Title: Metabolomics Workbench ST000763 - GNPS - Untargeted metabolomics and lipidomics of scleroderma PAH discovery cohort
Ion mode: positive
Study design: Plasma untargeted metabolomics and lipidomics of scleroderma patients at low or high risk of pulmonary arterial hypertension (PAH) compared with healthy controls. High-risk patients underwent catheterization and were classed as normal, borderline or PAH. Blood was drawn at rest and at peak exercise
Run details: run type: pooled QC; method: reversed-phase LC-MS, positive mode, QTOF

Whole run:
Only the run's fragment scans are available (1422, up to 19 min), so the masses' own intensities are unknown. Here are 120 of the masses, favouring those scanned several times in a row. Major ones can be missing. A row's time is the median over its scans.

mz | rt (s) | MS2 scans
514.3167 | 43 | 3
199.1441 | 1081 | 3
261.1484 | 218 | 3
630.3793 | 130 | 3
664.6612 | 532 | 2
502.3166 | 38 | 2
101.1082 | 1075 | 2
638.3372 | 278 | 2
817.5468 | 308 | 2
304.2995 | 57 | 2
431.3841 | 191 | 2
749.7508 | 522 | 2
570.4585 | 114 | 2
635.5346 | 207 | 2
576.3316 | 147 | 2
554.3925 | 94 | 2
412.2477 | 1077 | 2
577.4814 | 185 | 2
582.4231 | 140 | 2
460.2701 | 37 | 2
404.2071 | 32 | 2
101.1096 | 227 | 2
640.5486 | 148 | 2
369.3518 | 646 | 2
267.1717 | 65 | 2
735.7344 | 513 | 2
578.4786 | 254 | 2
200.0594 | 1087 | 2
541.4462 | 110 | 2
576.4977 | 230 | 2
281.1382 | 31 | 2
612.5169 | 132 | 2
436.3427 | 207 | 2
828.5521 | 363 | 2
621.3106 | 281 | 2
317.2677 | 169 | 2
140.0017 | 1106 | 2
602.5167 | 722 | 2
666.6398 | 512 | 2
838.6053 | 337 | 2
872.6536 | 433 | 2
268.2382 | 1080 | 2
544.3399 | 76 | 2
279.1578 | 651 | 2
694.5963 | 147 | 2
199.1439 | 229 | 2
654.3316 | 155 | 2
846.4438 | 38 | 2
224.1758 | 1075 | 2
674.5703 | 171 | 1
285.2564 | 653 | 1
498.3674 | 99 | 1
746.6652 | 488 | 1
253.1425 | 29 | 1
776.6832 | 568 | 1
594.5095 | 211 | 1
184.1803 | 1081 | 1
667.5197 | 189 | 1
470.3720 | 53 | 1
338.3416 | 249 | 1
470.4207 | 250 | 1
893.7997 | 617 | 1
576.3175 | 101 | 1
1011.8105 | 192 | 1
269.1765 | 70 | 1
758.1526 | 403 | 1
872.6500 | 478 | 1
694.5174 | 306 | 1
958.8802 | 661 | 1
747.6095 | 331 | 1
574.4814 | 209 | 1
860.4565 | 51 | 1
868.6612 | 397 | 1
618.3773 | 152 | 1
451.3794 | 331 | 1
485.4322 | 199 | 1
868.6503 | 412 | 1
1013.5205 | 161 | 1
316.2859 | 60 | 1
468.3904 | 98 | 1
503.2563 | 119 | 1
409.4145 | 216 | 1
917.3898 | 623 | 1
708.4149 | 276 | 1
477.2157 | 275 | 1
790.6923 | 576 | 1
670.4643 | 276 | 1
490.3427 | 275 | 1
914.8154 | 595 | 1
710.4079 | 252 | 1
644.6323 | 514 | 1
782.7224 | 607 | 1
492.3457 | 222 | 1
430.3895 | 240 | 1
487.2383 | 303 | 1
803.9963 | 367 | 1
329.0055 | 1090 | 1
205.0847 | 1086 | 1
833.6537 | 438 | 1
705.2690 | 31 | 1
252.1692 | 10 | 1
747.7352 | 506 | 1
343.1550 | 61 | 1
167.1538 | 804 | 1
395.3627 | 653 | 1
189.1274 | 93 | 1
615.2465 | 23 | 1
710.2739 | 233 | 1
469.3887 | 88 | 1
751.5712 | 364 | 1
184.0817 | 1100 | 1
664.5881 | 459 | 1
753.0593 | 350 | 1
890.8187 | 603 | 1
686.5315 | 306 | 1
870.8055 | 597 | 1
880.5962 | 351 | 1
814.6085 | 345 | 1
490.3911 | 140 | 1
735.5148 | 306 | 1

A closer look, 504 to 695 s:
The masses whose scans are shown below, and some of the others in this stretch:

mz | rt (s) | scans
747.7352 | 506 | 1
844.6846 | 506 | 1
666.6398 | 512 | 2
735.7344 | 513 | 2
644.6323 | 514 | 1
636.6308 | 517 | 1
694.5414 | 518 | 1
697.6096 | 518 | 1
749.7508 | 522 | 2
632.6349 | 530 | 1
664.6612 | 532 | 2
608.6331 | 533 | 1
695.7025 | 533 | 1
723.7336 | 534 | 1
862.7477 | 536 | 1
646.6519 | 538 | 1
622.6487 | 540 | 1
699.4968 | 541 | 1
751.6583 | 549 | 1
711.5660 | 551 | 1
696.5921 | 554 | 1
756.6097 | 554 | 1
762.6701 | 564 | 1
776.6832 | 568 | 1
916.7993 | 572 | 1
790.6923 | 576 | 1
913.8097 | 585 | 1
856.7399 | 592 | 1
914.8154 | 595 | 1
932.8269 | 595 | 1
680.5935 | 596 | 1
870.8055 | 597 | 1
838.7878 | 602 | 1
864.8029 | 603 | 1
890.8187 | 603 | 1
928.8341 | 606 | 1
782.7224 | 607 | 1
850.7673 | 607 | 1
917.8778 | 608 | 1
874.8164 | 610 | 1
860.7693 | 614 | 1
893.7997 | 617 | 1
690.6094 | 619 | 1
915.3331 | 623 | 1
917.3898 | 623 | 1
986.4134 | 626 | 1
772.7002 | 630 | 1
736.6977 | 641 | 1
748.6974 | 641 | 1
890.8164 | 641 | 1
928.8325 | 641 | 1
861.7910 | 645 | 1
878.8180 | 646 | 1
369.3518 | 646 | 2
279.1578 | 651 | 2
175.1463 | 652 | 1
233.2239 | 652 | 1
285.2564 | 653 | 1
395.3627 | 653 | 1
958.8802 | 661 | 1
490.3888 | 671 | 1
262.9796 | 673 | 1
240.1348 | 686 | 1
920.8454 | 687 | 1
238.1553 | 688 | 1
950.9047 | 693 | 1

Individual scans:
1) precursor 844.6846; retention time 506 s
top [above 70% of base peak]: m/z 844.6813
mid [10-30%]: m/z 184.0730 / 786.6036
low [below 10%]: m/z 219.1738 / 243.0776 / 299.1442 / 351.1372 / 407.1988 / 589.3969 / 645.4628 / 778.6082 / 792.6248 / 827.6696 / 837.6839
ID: Ion formula probably C48H95NO8P+. This scan alone may not settle the call.
Peaks: 184.0730 C5H15NO4P+; 243.0776 C11H16O4P+; 407.1988 C22H32O5P+; 778.6082 C46H85NO6P+; 786.6036 C44H85NO8P+ loss of C4H10; 792.6248 C47H87NO6P+; 844.6813 precursor

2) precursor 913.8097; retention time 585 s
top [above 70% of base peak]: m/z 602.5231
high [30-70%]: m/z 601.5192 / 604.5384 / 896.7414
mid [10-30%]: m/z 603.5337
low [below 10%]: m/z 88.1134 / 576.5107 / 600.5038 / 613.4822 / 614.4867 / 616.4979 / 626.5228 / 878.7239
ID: Ion formula probably C58H106NO6+. What was isolated is the M+1 isotope of that ion.

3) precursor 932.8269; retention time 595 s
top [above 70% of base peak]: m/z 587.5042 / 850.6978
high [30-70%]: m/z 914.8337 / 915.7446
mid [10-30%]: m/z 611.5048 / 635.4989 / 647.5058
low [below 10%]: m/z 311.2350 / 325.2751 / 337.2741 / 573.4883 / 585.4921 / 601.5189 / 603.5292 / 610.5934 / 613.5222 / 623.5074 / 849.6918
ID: Ion formula probably C58H110NO7+. Another ion of the same compound would help confirm this.

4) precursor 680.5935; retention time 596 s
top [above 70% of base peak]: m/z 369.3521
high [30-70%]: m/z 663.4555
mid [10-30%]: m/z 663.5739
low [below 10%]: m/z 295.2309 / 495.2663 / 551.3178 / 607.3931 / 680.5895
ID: C45H78NO3+; most likely C45H74O3 as [M+NH4]+. No structure assigned. Likely class: Steroids and steroid derivatives.
Peaks: 369.3521 C27H45+; 663.5739 C45H75O3+ loss of NH3
Ranked candidates for C45H74O3 [M+NH4]+: CCCCCc1oc(CCCCCCC(=O)OC2CCC3(C)C(=CCC4C3CCC3(C)C(C(C)CCCC(C)C)CCC43)C2)c(C)c1C 14%; CCCc1oc(CCCCCCCCC(=O)OC2CCC3(C)C(=CCC4C3CCC3(C)C(C(C)CCCC(C)C)CCC43)C2)c(C)c1C 10%; not listed 76%

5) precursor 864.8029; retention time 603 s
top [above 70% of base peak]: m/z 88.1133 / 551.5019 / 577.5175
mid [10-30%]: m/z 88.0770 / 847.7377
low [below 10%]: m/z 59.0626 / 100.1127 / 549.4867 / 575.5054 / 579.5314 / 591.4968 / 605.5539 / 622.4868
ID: Ion formula C54H106NO6+; adduct and structure open. Likely class: Glycerolipids. This scan alone may not settle the call.
Peaks: 549.4867 C35H65O4+; 551.5019 C35H67O4+; 577.5175 C37H69O4+; 605.5539 C39H73O4+

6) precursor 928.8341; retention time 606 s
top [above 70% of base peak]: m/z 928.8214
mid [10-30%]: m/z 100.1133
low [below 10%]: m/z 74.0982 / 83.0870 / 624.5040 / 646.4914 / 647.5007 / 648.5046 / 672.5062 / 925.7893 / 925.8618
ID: Ion formula probably C59H110NO6+. This scan alone may not settle the call.

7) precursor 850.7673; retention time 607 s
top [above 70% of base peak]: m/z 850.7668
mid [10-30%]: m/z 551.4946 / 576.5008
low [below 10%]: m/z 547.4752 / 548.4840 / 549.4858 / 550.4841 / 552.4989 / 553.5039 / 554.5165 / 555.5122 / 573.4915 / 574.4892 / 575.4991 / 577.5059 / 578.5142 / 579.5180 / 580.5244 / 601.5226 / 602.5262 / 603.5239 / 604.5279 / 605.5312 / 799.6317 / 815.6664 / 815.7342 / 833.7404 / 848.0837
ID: Mass differences fit NH3 to 833.7404, H2O + NH3 to 815.7342. No formula scored well. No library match.

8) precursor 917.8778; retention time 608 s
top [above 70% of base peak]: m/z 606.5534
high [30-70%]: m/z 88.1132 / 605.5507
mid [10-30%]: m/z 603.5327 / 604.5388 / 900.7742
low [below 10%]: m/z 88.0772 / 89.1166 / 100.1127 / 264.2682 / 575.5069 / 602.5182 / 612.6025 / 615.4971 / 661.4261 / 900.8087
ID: Ion formula probably C59H114NO5+. What was isolated is the M+1 isotope of that ion.

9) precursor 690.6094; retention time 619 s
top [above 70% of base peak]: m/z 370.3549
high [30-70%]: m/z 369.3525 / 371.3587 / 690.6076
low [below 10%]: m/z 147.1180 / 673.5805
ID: Ion formula probably C47H78NO2+. What was isolated is the M+2 isotope of that ion.

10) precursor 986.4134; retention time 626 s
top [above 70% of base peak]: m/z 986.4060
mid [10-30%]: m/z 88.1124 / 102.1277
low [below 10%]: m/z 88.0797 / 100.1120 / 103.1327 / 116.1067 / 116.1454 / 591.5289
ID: By mass alone: 102.1277 C6H16N+, 100.1120 C6H14N+, 88.1124 C5H14N+. No formula scored well. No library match.

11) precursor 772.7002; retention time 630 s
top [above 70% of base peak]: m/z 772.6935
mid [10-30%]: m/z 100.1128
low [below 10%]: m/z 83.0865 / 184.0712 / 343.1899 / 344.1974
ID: By mass alone: 100.1128 C6H14N+, 83.0865 C6H11+. No formula scored well. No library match.

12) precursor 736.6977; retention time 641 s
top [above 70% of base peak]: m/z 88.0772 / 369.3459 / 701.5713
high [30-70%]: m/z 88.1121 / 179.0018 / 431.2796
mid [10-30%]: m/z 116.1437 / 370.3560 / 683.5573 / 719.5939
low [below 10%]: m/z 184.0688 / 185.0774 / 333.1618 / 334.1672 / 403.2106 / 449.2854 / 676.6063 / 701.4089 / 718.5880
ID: Ion formula C50H90NO2+; adduct and structure open. This scan alone may not settle the call.

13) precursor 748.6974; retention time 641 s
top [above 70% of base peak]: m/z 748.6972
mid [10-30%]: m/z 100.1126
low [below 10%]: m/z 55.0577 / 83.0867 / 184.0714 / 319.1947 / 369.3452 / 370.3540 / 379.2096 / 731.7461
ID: Ion formula probably C51H90NO2+.
Peaks: 83.0867 C6H11+; 748.6972 precursor

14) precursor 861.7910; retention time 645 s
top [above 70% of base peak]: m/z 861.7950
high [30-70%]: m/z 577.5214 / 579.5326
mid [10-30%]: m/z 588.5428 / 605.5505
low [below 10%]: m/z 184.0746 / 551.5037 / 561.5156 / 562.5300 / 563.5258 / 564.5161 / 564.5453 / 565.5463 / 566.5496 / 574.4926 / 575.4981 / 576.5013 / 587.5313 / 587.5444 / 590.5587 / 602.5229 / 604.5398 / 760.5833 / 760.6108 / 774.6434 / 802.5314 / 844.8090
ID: Ion formula probably C55H105O6+. Another ion of the same compound would help confirm this.
Peaks: 551.5037 C35H67O4+; 577.5214 C37H69O4+; 579.5326 C37H71O4+; 605.5505 C39H73O4+; 861.7950 precursor

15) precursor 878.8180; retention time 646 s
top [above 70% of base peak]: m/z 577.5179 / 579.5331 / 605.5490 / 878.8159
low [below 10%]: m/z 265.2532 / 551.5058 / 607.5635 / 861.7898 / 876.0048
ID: Level 3: TG 52:1 | C55H104O6 | [M+NH4]+.
Peaks: 577.5179 C37H69O4+; 579.5331 C37H71O4+; 605.5490 C39H73O4+; 861.7898 C55H105O6+ loss of NH3; 878.8159 precursor

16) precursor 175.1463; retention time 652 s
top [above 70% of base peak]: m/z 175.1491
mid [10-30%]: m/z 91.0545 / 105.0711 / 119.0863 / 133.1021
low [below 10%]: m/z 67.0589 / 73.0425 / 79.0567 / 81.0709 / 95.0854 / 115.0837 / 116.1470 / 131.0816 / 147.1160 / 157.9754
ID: Mass differences fit C2H4 to 147.1160. By mass alone: 95.0854 C7H11+, 81.0709 C6H9+. No formula scored well. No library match.

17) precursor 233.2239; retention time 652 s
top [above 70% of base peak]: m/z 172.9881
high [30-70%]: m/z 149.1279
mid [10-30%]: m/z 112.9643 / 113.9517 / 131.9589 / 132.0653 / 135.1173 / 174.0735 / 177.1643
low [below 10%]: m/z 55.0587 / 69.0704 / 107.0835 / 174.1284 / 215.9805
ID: By mass alone: 69.0704 C5H9+. No formula scored well. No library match.

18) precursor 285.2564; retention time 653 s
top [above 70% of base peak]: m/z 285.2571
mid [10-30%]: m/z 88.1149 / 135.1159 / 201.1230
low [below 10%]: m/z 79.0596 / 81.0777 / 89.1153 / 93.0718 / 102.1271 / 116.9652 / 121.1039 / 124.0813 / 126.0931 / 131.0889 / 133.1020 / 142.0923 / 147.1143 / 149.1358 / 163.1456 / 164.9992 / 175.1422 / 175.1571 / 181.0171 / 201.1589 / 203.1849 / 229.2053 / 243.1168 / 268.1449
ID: Ion formula probably C21H33+. This scan alone may not settle the call.

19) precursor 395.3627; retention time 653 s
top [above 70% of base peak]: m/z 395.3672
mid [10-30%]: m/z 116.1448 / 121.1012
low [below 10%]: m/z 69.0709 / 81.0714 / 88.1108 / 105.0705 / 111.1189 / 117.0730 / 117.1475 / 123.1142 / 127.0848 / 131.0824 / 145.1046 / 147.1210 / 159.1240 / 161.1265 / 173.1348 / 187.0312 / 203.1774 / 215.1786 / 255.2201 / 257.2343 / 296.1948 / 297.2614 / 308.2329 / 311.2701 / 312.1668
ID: By mass alone: 159.1240 C6H15N4O+, 121.1012 C9H13+, 105.0705 C8H9+. No formula scored well. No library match.

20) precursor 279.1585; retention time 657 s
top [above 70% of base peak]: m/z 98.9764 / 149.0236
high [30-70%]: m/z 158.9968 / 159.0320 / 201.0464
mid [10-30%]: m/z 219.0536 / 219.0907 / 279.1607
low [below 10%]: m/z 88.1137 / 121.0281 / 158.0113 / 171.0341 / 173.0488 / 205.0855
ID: Reads as calcium adduct ion (CaC10H27N2O4+).

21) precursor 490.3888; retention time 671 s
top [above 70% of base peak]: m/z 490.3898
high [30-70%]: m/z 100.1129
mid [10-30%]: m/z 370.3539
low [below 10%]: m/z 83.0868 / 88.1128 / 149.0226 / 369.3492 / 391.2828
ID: C30H52NO4+; most likely C30H51NO4 as [M+H]+. No structure assigned. Likely class: Steroids and steroid derivatives. This scan alone may not settle the call.
Peaks: 100.1129 C6H14N+; 490.3898 precursor

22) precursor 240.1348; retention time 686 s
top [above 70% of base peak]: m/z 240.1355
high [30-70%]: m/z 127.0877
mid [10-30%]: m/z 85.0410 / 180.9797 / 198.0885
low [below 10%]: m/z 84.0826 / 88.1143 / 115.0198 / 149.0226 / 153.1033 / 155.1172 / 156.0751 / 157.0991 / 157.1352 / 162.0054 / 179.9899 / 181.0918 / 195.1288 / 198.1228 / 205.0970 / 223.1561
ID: Mass differences fit C3H6 to 198.0885. By mass alone: 127.0877 C6H11N2O+. No formula scored well. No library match.

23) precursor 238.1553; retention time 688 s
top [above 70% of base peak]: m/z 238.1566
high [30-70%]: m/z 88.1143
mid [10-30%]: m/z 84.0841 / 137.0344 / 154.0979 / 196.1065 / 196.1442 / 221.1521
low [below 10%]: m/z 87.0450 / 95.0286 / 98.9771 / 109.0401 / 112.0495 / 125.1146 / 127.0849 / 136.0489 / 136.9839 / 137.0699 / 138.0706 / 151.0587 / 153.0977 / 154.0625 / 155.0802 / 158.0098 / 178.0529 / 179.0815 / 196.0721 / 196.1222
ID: Ion formula probably C12H20N3O2+. Another ion of the same compound would help confirm this.

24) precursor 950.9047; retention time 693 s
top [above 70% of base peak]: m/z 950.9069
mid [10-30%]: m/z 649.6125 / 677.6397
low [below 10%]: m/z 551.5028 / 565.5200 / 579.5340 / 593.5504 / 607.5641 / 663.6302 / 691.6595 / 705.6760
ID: Ion formula C60H120NO6+; adduct and structure open. Likely class: Glycerolipids.
Peaks: 551.5028 C35H67O4+; 565.5200 C36H69O4+; 579.5340 C37H71O4+; 593.5504 C38H73O4+; 649.6125 C42H81O4+; 663.6302 C43H83O4+; 691.6595 C45H87O4+; 950.9069 precursor

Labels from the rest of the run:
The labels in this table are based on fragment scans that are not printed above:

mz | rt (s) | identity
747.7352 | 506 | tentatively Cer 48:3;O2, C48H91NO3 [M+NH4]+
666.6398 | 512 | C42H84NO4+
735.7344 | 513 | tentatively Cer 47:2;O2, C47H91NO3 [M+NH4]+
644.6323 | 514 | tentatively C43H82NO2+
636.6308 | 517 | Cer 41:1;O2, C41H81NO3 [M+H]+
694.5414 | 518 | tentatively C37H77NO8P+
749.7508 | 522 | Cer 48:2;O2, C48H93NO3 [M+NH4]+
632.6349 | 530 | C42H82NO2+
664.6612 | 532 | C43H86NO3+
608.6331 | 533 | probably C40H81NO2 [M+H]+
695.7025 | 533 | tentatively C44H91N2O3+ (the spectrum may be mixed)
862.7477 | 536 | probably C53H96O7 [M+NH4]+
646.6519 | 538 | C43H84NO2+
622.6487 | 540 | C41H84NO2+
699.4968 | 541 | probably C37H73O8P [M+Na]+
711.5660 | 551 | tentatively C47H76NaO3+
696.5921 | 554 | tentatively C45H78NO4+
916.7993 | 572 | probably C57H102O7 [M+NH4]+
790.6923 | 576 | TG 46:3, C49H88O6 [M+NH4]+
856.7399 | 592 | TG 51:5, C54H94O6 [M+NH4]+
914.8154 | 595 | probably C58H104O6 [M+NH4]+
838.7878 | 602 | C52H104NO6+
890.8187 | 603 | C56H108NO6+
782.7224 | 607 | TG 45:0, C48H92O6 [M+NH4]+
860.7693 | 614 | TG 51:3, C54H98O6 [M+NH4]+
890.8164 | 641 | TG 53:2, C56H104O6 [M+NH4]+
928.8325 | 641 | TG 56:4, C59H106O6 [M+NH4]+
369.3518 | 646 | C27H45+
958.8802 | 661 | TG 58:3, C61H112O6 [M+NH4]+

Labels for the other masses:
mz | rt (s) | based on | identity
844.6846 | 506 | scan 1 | tentatively C48H95NO8P+
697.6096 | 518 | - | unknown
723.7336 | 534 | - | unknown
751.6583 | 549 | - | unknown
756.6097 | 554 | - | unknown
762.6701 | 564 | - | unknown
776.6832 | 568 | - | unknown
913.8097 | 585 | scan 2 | perhaps an isotope peak of C58H106NO6+
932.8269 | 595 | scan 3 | tentatively C58H110NO7+
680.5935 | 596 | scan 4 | probably C45H74O3 [M+NH4]+
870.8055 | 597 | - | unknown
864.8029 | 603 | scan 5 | probably C54H106NO6+
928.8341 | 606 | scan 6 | tentatively C59H110NO6+
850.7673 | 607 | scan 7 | unknown
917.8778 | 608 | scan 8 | perhaps an isotope peak of C59H114NO5+
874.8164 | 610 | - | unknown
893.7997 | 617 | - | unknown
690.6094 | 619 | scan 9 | perhaps an isotope peak of C47H78NO2+
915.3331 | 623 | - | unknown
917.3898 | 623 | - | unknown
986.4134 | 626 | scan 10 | unknown
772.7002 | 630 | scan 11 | unknown
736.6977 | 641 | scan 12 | probably C50H90NO2+
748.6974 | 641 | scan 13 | tentatively C51H90NO2+
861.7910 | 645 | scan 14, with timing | probably [M+H]+ of the molecule that gives 878.8180 (TG 52:1)
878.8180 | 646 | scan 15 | TG 52:1, C55H104O6 [M+NH4]+
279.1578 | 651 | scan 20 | probably a calcium adduct ion
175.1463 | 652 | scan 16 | unknown
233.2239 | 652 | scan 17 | unknown
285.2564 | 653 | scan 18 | tentatively C21H33+
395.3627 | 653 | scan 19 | unknown
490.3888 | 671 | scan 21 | probably C30H51NO4 [M+H]+
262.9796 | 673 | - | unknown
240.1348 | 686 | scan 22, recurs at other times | unknown (perhaps background, or a peak's tail)
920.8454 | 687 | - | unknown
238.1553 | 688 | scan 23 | tentatively C12H20N3O2+
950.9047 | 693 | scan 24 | C60H120NO6+

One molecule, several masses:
- At 646 s, 2 masses probably come from one molecule, TG 52:1 (C55H104O6): 878.8180 [M+NH4]+ and 861.7910 [M+H]+.